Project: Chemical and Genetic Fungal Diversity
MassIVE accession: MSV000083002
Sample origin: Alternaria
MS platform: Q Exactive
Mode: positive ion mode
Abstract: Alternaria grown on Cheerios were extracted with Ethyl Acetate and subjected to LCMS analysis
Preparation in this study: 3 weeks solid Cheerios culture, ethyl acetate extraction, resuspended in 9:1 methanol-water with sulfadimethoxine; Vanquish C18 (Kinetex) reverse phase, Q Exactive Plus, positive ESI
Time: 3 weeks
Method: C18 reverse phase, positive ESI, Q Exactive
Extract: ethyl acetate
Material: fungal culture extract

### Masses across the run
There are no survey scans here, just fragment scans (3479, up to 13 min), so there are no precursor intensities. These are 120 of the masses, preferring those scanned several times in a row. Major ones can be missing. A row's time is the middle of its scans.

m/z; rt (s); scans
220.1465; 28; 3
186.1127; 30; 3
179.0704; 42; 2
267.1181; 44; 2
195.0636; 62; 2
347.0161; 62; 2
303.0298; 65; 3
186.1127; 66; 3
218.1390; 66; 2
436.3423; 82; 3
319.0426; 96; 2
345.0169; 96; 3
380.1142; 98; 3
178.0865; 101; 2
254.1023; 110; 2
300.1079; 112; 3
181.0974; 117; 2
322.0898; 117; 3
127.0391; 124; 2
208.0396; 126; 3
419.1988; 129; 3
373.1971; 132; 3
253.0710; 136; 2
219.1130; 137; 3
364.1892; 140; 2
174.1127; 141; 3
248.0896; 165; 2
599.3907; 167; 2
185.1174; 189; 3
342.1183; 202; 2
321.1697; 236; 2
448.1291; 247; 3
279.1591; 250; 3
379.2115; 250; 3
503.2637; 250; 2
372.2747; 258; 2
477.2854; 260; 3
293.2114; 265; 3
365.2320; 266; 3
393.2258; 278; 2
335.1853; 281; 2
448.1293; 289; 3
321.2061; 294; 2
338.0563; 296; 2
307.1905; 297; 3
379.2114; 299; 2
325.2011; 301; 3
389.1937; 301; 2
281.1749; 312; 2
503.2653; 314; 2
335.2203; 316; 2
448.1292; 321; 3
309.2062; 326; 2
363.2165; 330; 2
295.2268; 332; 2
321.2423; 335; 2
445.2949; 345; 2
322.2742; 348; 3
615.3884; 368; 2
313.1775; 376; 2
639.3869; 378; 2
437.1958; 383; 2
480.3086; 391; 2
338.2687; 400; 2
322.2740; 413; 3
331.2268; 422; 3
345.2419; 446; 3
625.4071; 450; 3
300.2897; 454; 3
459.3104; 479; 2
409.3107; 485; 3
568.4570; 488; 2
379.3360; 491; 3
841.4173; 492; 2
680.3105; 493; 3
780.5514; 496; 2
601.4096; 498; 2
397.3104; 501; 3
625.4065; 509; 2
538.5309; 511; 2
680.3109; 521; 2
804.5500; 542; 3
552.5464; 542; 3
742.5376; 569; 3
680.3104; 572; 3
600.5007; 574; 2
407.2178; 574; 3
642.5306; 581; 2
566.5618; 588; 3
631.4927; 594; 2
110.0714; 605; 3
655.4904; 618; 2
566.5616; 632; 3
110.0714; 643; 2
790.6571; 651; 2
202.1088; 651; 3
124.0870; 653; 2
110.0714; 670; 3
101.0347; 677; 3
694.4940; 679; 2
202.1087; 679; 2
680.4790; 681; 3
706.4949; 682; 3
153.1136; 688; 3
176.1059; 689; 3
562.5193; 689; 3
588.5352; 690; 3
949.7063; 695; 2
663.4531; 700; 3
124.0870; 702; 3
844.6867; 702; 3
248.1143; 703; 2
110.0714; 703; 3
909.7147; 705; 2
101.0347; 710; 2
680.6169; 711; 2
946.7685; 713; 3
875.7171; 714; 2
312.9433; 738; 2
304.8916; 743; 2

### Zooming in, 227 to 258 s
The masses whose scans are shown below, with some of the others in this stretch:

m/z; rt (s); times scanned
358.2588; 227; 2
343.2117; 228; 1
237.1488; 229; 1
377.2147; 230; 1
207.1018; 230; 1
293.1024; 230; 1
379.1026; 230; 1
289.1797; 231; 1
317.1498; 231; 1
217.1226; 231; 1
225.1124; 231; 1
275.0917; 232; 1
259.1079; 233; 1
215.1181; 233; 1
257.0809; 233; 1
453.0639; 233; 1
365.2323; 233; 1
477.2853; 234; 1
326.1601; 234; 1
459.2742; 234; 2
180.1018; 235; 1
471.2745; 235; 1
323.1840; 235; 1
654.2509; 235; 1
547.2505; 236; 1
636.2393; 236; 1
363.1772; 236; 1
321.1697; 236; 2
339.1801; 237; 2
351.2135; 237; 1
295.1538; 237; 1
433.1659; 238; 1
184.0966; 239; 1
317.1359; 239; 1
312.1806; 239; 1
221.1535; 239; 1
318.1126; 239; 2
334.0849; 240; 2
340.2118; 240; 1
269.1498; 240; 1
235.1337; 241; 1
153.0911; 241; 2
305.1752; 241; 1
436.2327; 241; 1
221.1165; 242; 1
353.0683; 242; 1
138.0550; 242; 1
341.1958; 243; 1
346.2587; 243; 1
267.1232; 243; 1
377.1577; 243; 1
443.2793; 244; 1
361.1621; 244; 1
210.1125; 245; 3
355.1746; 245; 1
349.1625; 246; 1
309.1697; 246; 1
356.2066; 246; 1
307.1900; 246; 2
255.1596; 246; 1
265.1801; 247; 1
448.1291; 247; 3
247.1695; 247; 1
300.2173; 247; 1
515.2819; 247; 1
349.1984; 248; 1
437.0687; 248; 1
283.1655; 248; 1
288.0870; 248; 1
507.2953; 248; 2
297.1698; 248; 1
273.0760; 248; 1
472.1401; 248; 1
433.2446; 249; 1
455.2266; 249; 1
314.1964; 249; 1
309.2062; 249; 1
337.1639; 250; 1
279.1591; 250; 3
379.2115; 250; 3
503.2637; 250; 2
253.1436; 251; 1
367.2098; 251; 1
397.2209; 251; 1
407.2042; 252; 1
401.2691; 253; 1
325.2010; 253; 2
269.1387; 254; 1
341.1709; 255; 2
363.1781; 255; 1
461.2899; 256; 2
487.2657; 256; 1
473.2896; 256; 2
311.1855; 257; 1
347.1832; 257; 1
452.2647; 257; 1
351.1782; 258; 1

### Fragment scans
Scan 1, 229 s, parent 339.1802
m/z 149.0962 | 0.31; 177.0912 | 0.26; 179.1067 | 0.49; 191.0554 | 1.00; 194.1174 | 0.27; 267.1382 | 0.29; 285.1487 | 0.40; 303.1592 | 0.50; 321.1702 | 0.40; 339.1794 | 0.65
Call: Composition C18H27O6+; not identified further.
Peak formulas, by exact mass: 339.1794 C18H27O6+ precursor | 321.1702 C18H25O5+ | 303.1592 C18H23O4+ | 285.1487 C18H21O3+ | 267.1382 C18H19O2+ | 191.0554 C7H11O6+ | 179.1067 C11H15O2+ | 177.0912 C11H13O2+ | 149.0962 C10H13O+

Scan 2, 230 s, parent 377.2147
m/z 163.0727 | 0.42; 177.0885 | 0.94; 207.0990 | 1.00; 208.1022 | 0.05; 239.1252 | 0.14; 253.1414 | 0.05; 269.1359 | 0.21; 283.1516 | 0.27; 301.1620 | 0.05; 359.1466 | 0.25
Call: C14H28N6O6, [M+H]+, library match (level 2). SMILES COCN(CO)c1nc(N(COC)COC)nc(N(COC)COC)n1.
Peak formulas, by exact mass: 301.1620 C11H21N6O4+ | 283.1516 C11H19N6O3+ | 207.0990 C8H11N6O+ | 177.0885 C7H9N6+ | 163.0727 C6H7N6+

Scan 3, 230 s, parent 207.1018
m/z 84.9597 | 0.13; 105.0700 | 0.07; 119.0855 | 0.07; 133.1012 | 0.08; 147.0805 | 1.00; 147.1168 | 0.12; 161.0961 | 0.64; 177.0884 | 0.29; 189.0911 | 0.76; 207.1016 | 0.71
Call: Composition C12H15O3+; not identified further.
Peak formulas, by exact mass: 207.1016 C12H15O3+ precursor | 189.0911 C12H13O2+ | 161.0961 C11H13O+ | 147.0805 C10H11O+ | 133.1012 C10H13+ | 119.0855 C9H11+ | 105.0700 C8H9+

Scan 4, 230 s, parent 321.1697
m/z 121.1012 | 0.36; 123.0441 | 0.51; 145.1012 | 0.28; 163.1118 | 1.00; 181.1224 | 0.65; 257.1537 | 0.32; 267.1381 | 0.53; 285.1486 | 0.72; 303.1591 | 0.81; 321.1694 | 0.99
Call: Composition C18H25O5+; not identified further.
Peak formulas, by exact mass: 321.1694 C18H25O5+ precursor | 303.1591 C18H23O4+ | 285.1486 C18H21O3+ | 267.1381 C18H19O2+ | 257.1537 C17H21O2+ | 181.1224 C11H17O2+ | 163.1118 C11H15O+ | 145.1012 C11H13+ | 123.0441 C7H7O2+

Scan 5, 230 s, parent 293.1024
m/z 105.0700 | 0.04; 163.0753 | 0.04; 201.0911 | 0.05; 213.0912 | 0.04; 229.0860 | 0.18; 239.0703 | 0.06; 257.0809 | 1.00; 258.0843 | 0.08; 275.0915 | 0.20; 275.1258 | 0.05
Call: [M+H]+ of C15H16O6. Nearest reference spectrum Altenuene, OC1CC2(C)OC(=O)c3c(O)cc(OC)cc3C2=CC1O; the fit is partial, so an isomer is as likely. (Organoheterocyclic compounds > Benzopyrans).
Peak formulas, by exact mass: 275.0915 C15H15O5+ | 257.0809 C15H13O4+ | 239.0703 C15H11O3+ | 229.0860 C14H13O3+ | 213.0912 C14H13O2+ | 201.0911 C13H13O2+

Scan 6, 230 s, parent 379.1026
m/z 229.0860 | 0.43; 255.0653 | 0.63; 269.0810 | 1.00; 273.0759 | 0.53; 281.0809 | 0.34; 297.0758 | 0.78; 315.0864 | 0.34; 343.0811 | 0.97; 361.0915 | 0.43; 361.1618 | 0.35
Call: Ion C18H19O9+, likely [M+H]+ of C18H18O9; structure open.
Peak formulas, by exact mass: 361.0915 C18H17O8+ | 343.0811 C18H15O7+ | 315.0864 C17H15O6+ | 297.0758 C17H13O5+ | 281.0809 C17H13O4+ | 273.0759 C15H13O5+ | 269.0810 C16H13O4+ | 255.0653 C15H11O4+ | 229.0860 C14H13O3+
Ranked candidates for C18H18O9 [M+H]+: Alternatain C, COc1cc(O)c2c(c1)C1=CC3OC(O)(C(=O)O)CC3(O)CC1(C)OC2=O: 0.38 | something else: 0.62

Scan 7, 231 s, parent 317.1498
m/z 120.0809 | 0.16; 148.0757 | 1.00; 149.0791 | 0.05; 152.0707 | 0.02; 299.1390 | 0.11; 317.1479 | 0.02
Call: Ion formula probably C17H21N2O4+.
Peak formulas, by exact mass: 317.1479 C17H21N2O4+ precursor | 299.1390 C17H19N2O3+ | 148.0757 C9H10NO+ | 120.0809 C8H10N+

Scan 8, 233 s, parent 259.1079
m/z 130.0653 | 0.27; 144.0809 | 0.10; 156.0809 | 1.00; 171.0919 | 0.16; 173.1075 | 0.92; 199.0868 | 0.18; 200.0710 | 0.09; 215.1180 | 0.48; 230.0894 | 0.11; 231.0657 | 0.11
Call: Ion C14H15N2O3+, likely [M+H]+ of C14H14N2O3; structure open.
Peak formulas, by exact mass: 215.1180 C13H15N2O+ | 200.0710 C12H10NO2+ | 199.0868 C12H11N2O+ | 173.1075 C11H13N2+ | 171.0919 C11H11N2+ | 156.0809 C11H10N+ | 144.0809 C10H10N+ | 130.0653 C9H8N+

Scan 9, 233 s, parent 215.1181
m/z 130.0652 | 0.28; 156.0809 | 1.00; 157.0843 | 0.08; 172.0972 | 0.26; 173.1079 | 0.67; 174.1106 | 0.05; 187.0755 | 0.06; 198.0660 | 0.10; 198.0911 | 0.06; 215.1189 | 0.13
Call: Ion C13H15N2O+, likely [M+H]+ of C13H14N2O; structure open.
Peak formulas, by exact mass: 215.1189 C13H15N2O+ precursor | 198.0911 C13H12NO+ | 173.1079 C11H13N2+ | 156.0809 C11H10N+ | 130.0652 C9H8N+

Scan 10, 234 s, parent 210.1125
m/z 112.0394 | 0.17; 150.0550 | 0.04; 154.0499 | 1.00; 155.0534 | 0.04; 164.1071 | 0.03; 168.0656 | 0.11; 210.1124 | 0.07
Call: Composition C11H16NO3+; not identified further.
Peak formulas, by exact mass: 210.1124 C11H16NO3+ precursor | 168.0656 C8H10NO3+ | 154.0499 C7H8NO3+ | 112.0394 C5H6NO2+

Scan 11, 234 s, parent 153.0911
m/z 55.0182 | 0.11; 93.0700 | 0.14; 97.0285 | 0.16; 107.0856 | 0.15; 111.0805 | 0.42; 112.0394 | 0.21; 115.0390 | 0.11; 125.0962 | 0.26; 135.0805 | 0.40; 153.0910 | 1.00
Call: Composition C9H13O2+; not identified further.
Peak formulas, by exact mass: 153.0910 C9H13O2+ precursor | 135.0805 C9H11O+ | 125.0962 C8H13O+ | 111.0805 C7H11O+ | 107.0856 C8H11+ | 97.0285 C5H5O2+ | 93.0700 C7H9+ | 55.0182 C3H3O+

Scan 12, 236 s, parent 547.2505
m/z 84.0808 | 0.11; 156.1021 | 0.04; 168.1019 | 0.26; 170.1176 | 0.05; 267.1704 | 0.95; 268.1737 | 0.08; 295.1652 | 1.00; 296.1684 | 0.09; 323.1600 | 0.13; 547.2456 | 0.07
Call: Formula C24H38N2O12 ([M+H]+), rings plus double bonds: 7. No structure assigned.
Peak formulas, by exact mass: 547.2456 C24H39N2O12+ precursor | 323.1600 C16H23N2O5+ | 295.1652 C15H23N2O4+ | 267.1704 C14H23N2O3+ | 170.1176 C9H16NO2+ | 168.1019 C9H14NO2+ | 156.1021 C8H14NO2+ | 84.0808 C5H10N+

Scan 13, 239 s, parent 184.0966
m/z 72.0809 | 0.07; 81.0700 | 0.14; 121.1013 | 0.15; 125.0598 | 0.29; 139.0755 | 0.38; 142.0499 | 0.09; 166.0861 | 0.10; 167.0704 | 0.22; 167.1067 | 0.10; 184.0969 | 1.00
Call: Ion C9H14NO3+, likely [M+H]+ of C9H13NO3; structure open.
Peak formulas, by exact mass: 184.0969 C9H14NO3+ precursor | 167.0704 C9H11O3+ | 166.0861 C9H12NO2+ | 142.0499 C6H8NO3+ | 139.0755 C8H11O2+ | 125.0598 C7H9O2+ | 81.0700 C6H9+ | 72.0809 C4H10N+
Ranked candidates for C9H13NO3 [M+H]+: 3-Aipta, CC(=O)C1=C(O)C(C(C)C)NC1=O: 0.20 | something else: 0.80

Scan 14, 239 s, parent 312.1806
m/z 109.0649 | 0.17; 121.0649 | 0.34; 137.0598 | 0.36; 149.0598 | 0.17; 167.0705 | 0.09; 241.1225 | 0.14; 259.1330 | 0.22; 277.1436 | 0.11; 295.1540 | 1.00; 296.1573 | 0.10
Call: Ion C16H26NO5+, likely [M+NH4]+ of C16H22O5; structure open.
Peak formulas, by exact mass: 295.1540 C16H23O5+ | 277.1436 C16H21O4+ | 259.1330 C16H19O3+ | 241.1225 C16H17O2+ | 167.0705 C9H11O3+ | 149.0598 C9H9O2+ | 137.0598 C8H9O2+ | 121.0649 C8H9O+ | 109.0649 C7H9O+

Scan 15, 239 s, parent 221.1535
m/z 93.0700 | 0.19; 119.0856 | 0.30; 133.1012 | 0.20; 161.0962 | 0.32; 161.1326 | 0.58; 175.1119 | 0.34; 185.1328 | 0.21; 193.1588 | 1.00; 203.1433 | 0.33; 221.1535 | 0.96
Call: Composition C14H21O2+; not identified further.
Peak formulas, by exact mass: 221.1535 C14H21O2+ precursor | 203.1433 C14H19O+ | 193.1588 C13H21O+ | 185.1328 C14H17+ | 175.1119 C12H15O+ | 161.1326 C12H17+ | 161.0962 C11H13O+ | 133.1012 C10H13+ | 119.0856 C9H11+ | 93.0700 C7H9+

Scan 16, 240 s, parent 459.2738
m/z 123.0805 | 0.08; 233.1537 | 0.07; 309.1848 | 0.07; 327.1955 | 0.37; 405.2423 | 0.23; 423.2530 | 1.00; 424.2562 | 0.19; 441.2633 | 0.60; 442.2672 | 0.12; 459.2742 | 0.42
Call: Composition C27H39O6+; not identified further. Class: Steroids and steroid derivatives.
Peak formulas, by exact mass: 459.2742 C27H39O6+ precursor | 441.2633 C27H37O5+ | 423.2530 C27H35O4+ | 405.2423 C27H33O3+ | 327.1955 C21H27O3+ | 309.1848 C21H25O2+ | 233.1537 C15H21O2+ | 123.0805 C8H11O+

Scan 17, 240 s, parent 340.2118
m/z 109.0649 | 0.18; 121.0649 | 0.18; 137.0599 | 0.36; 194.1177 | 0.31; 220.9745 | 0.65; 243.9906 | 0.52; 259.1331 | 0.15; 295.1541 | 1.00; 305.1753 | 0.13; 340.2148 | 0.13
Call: Composition C18H30NO5+; not identified further.
Peak formulas, by exact mass: 340.2148 C18H30NO5+ precursor | 305.1753 C18H25O4+ | 295.1541 C16H23O5+ | 259.1331 C16H19O3+ | 194.1177 C11H16NO2+ | 137.0599 C8H9O2+ | 121.0649 C8H9O+ | 109.0649 C7H9O+

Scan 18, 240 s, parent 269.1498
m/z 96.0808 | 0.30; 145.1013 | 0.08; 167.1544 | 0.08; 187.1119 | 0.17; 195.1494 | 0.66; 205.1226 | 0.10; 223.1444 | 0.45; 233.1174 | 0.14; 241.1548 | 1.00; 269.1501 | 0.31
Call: Composition C13H21N2O4+; not identified further.
Peak formulas, by exact mass: 269.1501 C13H21N2O4+ precursor | 241.1548 C12H21N2O3+ | 223.1444 C12H19N2O2+ | 195.1494 C11H19N2O+ | 167.1544 C10H19N2+ | 145.1013 C11H13+ | 96.0808 C6H10N+

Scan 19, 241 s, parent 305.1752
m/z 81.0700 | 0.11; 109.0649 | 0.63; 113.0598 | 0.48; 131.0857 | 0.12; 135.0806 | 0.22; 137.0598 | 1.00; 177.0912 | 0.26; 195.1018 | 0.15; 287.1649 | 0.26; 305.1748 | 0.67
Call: Ion formula probably C18H25O4+.
Peak formulas, by exact mass: 305.1748 C18H25O4+ precursor | 287.1649 C18H23O3+ | 195.1018 C11H15O3+ | 177.0912 C11H13O2+ | 137.0598 C8H9O2+ | 135.0806 C9H11O+ | 131.0857 C10H11+ | 113.0598 C6H9O2+ | 109.0649 C7H9O+ | 81.0700 C6H9+

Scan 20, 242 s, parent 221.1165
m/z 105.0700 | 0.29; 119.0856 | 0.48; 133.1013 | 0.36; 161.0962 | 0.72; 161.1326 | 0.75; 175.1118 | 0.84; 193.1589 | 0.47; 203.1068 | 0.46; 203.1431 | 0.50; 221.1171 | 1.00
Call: Ion C13H17O3+, likely [M+H]+ of C13H16O3; structure open.
Peak formulas, by exact mass: 221.1171 C13H17O3+ precursor | 203.1068 C13H15O2+ | 175.1118 C12H15O+ | 161.0962 C11H13O+ | 133.1013 C10H13+ | 119.0856 C9H11+ | 105.0700 C8H9+

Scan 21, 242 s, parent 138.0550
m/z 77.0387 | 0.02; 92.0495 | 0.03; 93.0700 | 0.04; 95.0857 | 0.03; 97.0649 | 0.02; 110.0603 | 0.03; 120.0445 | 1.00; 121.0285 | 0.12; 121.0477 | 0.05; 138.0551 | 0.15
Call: Composition C7H8NO2+; not identified further.
Peak formulas, by exact mass: 138.0551 C7H8NO2+ precursor | 121.0285 C7H5O2+ | 120.0445 C7H6NO+

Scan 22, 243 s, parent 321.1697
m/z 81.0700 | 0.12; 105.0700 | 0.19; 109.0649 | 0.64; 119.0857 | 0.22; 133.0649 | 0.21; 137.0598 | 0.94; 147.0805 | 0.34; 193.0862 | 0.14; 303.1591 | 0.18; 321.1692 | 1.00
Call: Composition C18H25O5+; not identified further.
Peak formulas, by exact mass: 321.1692 C18H25O5+ precursor | 303.1591 C18H23O4+ | 193.0862 C11H13O3+ | 147.0805 C10H11O+ | 137.0598 C8H9O2+ | 133.0649 C9H9O+ | 119.0857 C9H11+ | 109.0649 C7H9O+ | 105.0700 C8H9+ | 81.0700 C6H9+

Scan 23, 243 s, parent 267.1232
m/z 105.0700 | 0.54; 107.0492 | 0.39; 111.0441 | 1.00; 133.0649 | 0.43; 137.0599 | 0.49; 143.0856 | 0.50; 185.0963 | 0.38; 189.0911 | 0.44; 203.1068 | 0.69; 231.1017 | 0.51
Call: Composition C14H19O5+; not identified further.
Peak formulas, by exact mass: 231.1017 C14H15O3+ | 203.1068 C13H15O2+ | 189.0911 C12H13O2+ | 185.0963 C13H13O+ | 143.0856 C11H11+ | 137.0599 C8H9O2+ | 133.0649 C9H9O+ | 111.0441 C6H7O2+ | 107.0492 C7H7O+ | 105.0700 C8H9+

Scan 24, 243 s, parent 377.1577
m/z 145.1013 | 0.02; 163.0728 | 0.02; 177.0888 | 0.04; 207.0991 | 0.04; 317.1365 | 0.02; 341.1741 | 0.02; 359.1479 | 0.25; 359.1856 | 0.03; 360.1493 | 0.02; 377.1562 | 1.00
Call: Ion C18H26NaO7+, likely [M+Na]+ of C18H26O7; structure open.
Peak formulas, by exact mass: 377.1562 C18H26NaO7+ precursor | 359.1479 C18H24NaO6+ | 317.1365 C16H22NaO5+ | 207.0991 C10H16NaO3+ | 177.0888 C9H14NaO2+ | 163.0728 C8H12NaO2+ | 145.1013 C11H13+

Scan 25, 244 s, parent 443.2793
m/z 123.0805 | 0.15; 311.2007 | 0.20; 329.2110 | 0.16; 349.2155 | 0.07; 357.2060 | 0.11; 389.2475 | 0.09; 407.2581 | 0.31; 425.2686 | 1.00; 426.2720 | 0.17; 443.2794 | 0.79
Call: Composition C27H39O5+; not identified further.
Peak formulas, by exact mass: 443.2794 C27H39O5+ precursor | 425.2686 C27H37O4+ | 407.2581 C27H35O3+ | 389.2475 C27H33O2+ | 357.2060 C22H29O4+ | 349.2155 C24H29O2+ | 329.2110 C21H29O3+ | 311.2007 C21H27O2+ | 123.0805 C8H11O+

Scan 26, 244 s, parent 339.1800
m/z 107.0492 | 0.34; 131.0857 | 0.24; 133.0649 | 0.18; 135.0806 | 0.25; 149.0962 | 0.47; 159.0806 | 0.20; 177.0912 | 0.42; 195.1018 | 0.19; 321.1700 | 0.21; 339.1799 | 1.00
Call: Composition C18H27O6+; not identified further.
Peak formulas, by exact mass: 339.1799 C18H27O6+ precursor | 321.1700 C18H25O5+ | 195.1018 C11H15O3+ | 177.0912 C11H13O2+ | 159.0806 C11H11O+ | 149.0962 C10H13O+ | 135.0806 C9H11O+ | 133.0649 C9H9O+ | 131.0857 C10H11+ | 107.0492 C7H7O+

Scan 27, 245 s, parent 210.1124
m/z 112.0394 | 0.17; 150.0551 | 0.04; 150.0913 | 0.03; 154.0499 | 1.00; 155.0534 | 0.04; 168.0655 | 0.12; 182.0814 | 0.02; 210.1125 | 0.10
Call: Composition C11H16NO3+; not identified further.
Peak formulas, by exact mass: 210.1125 C11H16NO3+ precursor | 168.0655 C8H10NO3+ | 154.0499 C7H8NO3+ | 150.0551 C8H8NO2+ | 112.0394 C5H6NO2+

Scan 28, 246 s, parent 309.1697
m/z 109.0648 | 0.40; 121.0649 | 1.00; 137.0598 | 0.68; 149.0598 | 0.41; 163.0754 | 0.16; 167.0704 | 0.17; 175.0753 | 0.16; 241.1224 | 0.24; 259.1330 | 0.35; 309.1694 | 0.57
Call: Composition C17H25O5+; not identified further.
Peak formulas, by exact mass: 309.1694 C17H25O5+ precursor | 259.1330 C16H19O3+ | 241.1224 C16H17O2+ | 175.0753 C11H11O2+ | 167.0704 C9H11O3+ | 163.0754 C10H11O2+ | 149.0598 C9H9O2+ | 137.0598 C8H9O2+ | 121.0649 C8H9O+ | 109.0648 C7H9O+

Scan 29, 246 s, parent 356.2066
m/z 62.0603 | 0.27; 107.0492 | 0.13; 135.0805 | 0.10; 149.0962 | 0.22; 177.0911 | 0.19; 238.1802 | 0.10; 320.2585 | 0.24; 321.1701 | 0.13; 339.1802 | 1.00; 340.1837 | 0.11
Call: Composition C18H30NO6+; not identified further.
Peak formulas, by exact mass: 339.1802 C18H27O6+ | 321.1701 C18H25O5+ | 238.1802 C14H24NO2+ | 177.0911 C11H13O2+ | 149.0962 C10H13O+ | 135.0805 C9H11O+ | 107.0492 C7H7O+

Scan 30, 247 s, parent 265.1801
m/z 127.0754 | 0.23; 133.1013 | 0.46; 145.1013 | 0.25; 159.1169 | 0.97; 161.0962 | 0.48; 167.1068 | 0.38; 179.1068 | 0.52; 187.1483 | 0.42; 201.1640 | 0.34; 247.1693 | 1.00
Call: Composition C16H25O3+; not identified further.
Peak formulas, by exact mass: 247.1693 C16H23O2+ | 201.1640 C15H21+ | 187.1483 C14H19+ | 179.1068 C11H15O2+ | 167.1068 C10H15O2+ | 161.0962 C11H13O+ | 159.1169 C12H15+ | 145.1013 C11H13+ | 133.1013 C10H13+ | 127.0754 C7H11O2+

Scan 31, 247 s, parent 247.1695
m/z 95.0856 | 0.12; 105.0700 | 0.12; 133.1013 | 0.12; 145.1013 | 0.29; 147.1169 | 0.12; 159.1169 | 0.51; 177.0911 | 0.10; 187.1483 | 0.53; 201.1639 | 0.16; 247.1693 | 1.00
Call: Composition C16H23O2+; not identified further.
Peak formulas, by exact mass: 247.1693 C16H23O2+ precursor | 201.1639 C15H21+ | 187.1483 C14H19+ | 177.0911 C11H13O2+ | 159.1169 C12H15+ | 147.1169 C11H15+ | 145.1013 C11H13+ | 133.1013 C10H13+ | 105.0700 C8H9+ | 95.0856 C7H11+

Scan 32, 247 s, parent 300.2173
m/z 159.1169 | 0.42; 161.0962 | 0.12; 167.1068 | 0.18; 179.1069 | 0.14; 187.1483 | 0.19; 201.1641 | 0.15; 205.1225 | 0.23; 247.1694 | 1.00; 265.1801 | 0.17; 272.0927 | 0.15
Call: Ion C16H30NO4+, likely [M+NH4]+ of C16H26O4; structure open.
Peak formulas, by exact mass: 265.1801 C16H25O3+ | 247.1694 C16H23O2+ | 205.1225 C13H17O2+ | 201.1641 C15H21+ | 187.1483 C14H19+ | 167.1068 C10H15O2+ | 161.0962 C11H13O+ | 159.1169 C12H15+
Ranked candidates for C16H26O4 [M+NH4]+: CC12CCC3C(C)(C)C(O)CC(O)C3(C)C1CC(=O)O2: 0.11 | CC12CC(O)C3C(C)(C)C(O)CCC3(C)C1CC(=O)O2: 0.06 | something else: 0.83

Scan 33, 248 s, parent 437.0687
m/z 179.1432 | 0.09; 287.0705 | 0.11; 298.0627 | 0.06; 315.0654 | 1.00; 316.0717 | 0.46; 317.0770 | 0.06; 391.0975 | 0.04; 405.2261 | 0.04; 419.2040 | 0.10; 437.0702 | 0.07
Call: Ranked ion formulas (unconfirmed): C15H21N2O9S2+, score 0.31. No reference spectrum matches.

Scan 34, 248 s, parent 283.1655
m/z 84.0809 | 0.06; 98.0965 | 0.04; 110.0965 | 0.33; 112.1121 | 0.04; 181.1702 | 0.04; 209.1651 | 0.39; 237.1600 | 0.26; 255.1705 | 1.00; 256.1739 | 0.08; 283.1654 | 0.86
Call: Composition C14H23N2O4+; not identified further. Class: Carboxylic acids and derivatives.
Peak formulas, by exact mass: 283.1654 C14H23N2O4+ precursor | 255.1705 C13H23N2O3+ | 237.1600 C13H21N2O2+ | 209.1651 C12H21N2O+ | 181.1702 C11H21N2+ | 110.0965 C7H12N+ | 98.0965 C6H12N+ | 84.0809 C5H10N+

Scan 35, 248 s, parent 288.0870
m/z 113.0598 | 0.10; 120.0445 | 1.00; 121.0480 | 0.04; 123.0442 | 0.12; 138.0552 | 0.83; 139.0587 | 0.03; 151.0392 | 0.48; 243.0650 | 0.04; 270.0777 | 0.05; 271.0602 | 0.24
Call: Ion C15H14NO5+, likely [M+H]+ of C15H13NO5; structure open.
Peak formulas, by exact mass: 271.0602 C15H11O5+ | 151.0392 C8H7O3+ | 138.0552 C7H8NO2+ | 123.0442 C7H7O2+ | 120.0445 C7H6NO+ | 113.0598 C6H9O2+
Ranked candidates for C15H13NO5 [M+H]+: 2-[(2-hydroxy-5-methoxybenzoyl)amino]benzoic acid, COc1ccc(O)c(C(=O)Nc2ccccc2C(=O)O)c1: 0.10 | something else: 0.90

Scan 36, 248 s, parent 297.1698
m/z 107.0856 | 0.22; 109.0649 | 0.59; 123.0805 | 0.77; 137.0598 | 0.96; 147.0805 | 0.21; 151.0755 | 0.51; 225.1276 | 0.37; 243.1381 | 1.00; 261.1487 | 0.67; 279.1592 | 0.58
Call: Composition C16H25O5+; not identified further.
Peak formulas, by exact mass: 279.1592 C16H23O4+ | 261.1487 C16H21O3+ | 243.1381 C16H19O2+ | 225.1276 C16H17O+ | 151.0755 C9H11O2+ | 147.0805 C10H11O+ | 137.0598 C8H9O2+ | 123.0805 C8H11O+ | 109.0649 C7H9O+ | 107.0856 C8H11+

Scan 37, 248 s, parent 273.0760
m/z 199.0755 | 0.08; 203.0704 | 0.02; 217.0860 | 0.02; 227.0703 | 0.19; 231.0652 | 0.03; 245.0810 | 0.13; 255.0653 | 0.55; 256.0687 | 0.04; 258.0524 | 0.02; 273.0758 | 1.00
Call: Composition C15H13O5+; not identified further.
Peak formulas, by exact mass: 273.0758 C15H13O5+ precursor | 255.0653 C15H11O4+ | 245.0810 C14H13O4+ | 231.0652 C13H11O4+ | 227.0703 C14H11O3+ | 203.0704 C12H11O3+ | 199.0755 C13H11O2+

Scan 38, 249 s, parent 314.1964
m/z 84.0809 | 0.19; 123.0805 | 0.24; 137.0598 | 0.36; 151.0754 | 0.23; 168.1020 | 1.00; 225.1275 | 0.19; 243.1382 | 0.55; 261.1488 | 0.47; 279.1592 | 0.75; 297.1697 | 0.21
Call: Composition C16H28NO5+; not identified further.
Peak formulas, by exact mass: 297.1697 C16H25O5+ | 279.1592 C16H23O4+ | 261.1488 C16H21O3+ | 243.1382 C16H19O2+ | 225.1275 C16H17O+ | 168.1020 C9H14NO2+ | 151.0754 C9H11O2+ | 137.0598 C8H9O2+ | 123.0805 C8H11O+

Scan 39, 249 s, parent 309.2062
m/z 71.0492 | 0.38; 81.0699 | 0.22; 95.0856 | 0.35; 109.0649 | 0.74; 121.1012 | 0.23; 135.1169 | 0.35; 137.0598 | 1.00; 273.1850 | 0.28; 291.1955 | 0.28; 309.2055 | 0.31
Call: Composition C18H29O4+; not identified further.
Peak formulas, by exact mass: 309.2055 C18H29O4+ precursor | 291.1955 C18H27O3+ | 273.1850 C18H25O2+ | 137.0598 C8H9O2+ | 135.1169 C10H15+ | 109.0649 C7H9O+ | 95.0856 C7H11+ | 81.0699 C6H9+ | 71.0492 C4H7O+

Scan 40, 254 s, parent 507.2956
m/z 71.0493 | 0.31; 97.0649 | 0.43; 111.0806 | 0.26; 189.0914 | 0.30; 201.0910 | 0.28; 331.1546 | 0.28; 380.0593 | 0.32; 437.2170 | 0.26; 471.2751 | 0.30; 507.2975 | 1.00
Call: Composition C28H43O8+; not identified further.
Peak formulas, by exact mass: 507.2975 C28H43O8+ precursor | 471.2751 C28H39O6+ | 437.2170 C23H33O8+ | 331.1546 C19H23O5+ | 201.0910 C13H13O2+ | 189.0914 C12H13O2+ | 111.0806 C7H11O+ | 97.0649 C6H9O+ | 71.0493 C4H7O+

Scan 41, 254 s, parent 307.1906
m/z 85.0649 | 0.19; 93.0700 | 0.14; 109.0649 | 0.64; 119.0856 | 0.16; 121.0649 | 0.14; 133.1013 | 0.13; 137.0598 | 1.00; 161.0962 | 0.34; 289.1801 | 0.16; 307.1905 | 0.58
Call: Composition C18H27O4+; not identified further.
Peak formulas, by exact mass: 307.1905 C18H27O4+ precursor | 289.1801 C18H25O3+ | 161.0962 C11H13O+ | 137.0598 C8H9O2+ | 133.1013 C10H13+ | 121.0649 C8H9O+ | 119.0856 C9H11+ | 109.0649 C7H9O+ | 93.0700 C7H9+ | 85.0649 C5H9O+

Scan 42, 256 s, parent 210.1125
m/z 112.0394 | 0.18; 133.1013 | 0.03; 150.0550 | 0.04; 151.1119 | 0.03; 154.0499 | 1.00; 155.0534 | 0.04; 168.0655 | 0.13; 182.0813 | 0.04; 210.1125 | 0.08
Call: Composition C11H16NO3+; not identified further.
Peak formulas, by exact mass: 210.1125 C11H16NO3+ precursor | 168.0655 C8H10NO3+ | 154.0499 C7H8NO3+ | 150.0550 C8H8NO2+ | 112.0394 C5H6NO2+

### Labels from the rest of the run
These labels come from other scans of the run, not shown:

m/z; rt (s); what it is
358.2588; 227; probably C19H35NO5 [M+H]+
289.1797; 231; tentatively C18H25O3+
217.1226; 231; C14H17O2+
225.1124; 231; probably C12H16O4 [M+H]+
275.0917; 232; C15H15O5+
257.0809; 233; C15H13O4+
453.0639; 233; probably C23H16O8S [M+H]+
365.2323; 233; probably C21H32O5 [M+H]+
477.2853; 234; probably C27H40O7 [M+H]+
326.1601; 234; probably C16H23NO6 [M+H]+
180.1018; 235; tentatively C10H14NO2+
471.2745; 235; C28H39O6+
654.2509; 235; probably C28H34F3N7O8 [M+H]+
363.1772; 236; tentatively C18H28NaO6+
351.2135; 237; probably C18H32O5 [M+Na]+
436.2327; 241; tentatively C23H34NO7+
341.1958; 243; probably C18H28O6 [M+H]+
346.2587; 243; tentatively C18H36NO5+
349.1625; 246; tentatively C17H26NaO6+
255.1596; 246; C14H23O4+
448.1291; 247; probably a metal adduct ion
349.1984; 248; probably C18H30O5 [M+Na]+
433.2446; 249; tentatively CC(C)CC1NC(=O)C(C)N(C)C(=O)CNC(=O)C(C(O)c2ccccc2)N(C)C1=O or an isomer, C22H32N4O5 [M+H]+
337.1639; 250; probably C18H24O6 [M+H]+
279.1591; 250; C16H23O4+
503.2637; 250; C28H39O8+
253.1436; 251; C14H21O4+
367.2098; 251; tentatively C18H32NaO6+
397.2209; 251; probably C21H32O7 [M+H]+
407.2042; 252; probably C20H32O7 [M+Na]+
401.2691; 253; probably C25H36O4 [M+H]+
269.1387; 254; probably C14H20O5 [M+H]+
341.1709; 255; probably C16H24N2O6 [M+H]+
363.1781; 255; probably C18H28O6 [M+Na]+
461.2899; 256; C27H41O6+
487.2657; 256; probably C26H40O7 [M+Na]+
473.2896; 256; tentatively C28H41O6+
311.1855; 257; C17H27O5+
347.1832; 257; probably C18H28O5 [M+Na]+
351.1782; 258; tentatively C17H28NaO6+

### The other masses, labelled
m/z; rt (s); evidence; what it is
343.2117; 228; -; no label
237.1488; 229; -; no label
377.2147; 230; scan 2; putatively COCN(CO)c1nc(N(COC)COC)nc(N(COC)COC)n1, C14H28N6O6 [M+H]+, usually a lab contaminant
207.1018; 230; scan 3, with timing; probably [M+H-H2O]+ of the molecule that gives 225.1124 (C12H16O4)
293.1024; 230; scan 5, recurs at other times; tentatively Altenuene or an isomer, C15H16O6 [M+H]+ (perhaps background, or a peak's tail)
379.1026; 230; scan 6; probably C18H18O9 [M+H]+
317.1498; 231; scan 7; tentatively C17H21N2O4+
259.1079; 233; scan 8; probably C14H14N2O3 [M+H]+
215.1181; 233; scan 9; probably C13H14N2O [M+H]+
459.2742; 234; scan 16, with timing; probably [M+H-H2O]+ of the molecule that gives 477.2853 (C27H40O7)
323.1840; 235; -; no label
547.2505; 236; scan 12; probably C24H38N2O12 [M+H]+
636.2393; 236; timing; probably [M+H-H2O]+ of the molecule that gives 654.2509 (C28H34F3N7O8)
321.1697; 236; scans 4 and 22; C18H25O5+
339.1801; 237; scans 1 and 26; C18H27O6+
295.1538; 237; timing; probably [M+H]+ of the molecule that gives 312.1806 (C16H22O5)
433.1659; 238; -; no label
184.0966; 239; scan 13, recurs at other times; probably C9H13NO3 [M+H]+ (perhaps background, or a peak's tail)
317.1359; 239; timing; probably [M+Na]+ of the molecule that gives 312.1806 (C16H22O5)
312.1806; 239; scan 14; probably C16H22O5 [M+NH4]+
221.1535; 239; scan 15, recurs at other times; C14H21O2+ (perhaps background, or a peak's tail)
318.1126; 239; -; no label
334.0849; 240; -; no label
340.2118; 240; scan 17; C18H30NO5+
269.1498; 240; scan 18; C13H21N2O4+
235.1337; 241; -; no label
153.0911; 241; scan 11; C9H13O2+
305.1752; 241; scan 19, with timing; probably [M+H-2H2O]+ of the molecule that gives 341.1958 (C18H28O6)
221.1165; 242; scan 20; probably C13H16O3 [M+H]+
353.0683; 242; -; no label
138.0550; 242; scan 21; C7H8NO2+
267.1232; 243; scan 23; C14H19O5+
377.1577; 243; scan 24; probably C18H26O7 [M+Na]+
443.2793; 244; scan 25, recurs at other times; C27H39O5+ (perhaps background, or a peak's tail)
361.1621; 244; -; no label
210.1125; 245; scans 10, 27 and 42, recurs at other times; C11H16NO3+ (perhaps background, or a peak's tail)
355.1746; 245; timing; probably [M+H]+ of the molecule that gives 377.1577 (C18H26O7)
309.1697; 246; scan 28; C17H25O5+
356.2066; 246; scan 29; C18H30NO6+
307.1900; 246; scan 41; C18H27O4+
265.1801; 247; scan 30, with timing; probably [M+H-H2O]+ of the molecule that gives 300.2173 (C16H26O4)
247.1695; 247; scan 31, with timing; probably [M+H-2H2O]+ of the molecule that gives 300.2173 (C16H26O4)
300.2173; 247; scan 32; probably C16H26O4 [M+NH4]+
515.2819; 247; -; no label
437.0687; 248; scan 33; no label
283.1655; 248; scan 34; C14H23N2O4+
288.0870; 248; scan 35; probably C15H13NO5 [M+H]+
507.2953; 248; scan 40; C28H43O8+
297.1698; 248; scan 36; C16H25O5+
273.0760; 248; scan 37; C15H13O5+
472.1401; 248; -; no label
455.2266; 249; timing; probably [M+Na]+ of the molecule that gives 433.2446 (C22H32N4O5)
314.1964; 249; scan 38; C16H28NO5+
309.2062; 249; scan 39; C18H29O4+
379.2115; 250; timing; probably [M+H-H2O]+ of the molecule that gives 397.2209 (C21H32O7)
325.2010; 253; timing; probably [M+H]+ of the molecule that gives 347.1832 (C18H28O5)
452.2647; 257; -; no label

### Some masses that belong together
- At 231 s, 2 masses probably come from one molecule, C12H16O4: 225.1124 [M+H]+ and 207.1018 [M+H-H2O]+.
- At 234 s, 2 masses probably come from one molecule, C27H40O7: 477.2853 [M+H]+ and 459.2742 [M+H-H2O]+.
- At 235 s, 2 masses probably come from one molecule, C28H34F3N7O8: 654.2509 [M+H]+ and 636.2393 [M+H-H2O]+.
- At 239 s, 3 masses probably come from one molecule, C16H22O5: 312.1806 [M+NH4]+, 295.1538 [M+H]+ and 317.1359 [M+Na]+.
- At 243 s, 2 masses probably come from one molecule, C18H28O6: 341.1958 [M+H]+ and 305.1752 [M+H-2H2O]+.
- At 243 s, 2 masses probably come from one molecule, C18H26O7: 377.1577 [M+Na]+ and 355.1746 [M+H]+.
- At 247 s, 3 masses probably come from one molecule, C16H26O4: 300.2173 [M+NH4]+, 265.1801 [M+H-H2O]+ and 247.1695 [M+H-2H2O]+.
- At 249 s, 2 masses probably come from one molecule, tentatively CC(C)CC1NC(=O)C(C)N(C)C(=O)CNC(=O)C(C(O)c2ccccc2)N(C)C1=O or an isomer (C22H32N4O5): 433.2446 [M+H]+ and 455.2266 [M+Na]+.
- At 251 s, 2 masses probably come from one molecule, C21H32O7: 397.2209 [M+H]+ and 379.2115 [M+H-H2O]+.
- At 257 s, 2 masses probably come from one molecule, C18H28O5: 347.1832 [M+Na]+ and 325.2010 [M+H]+.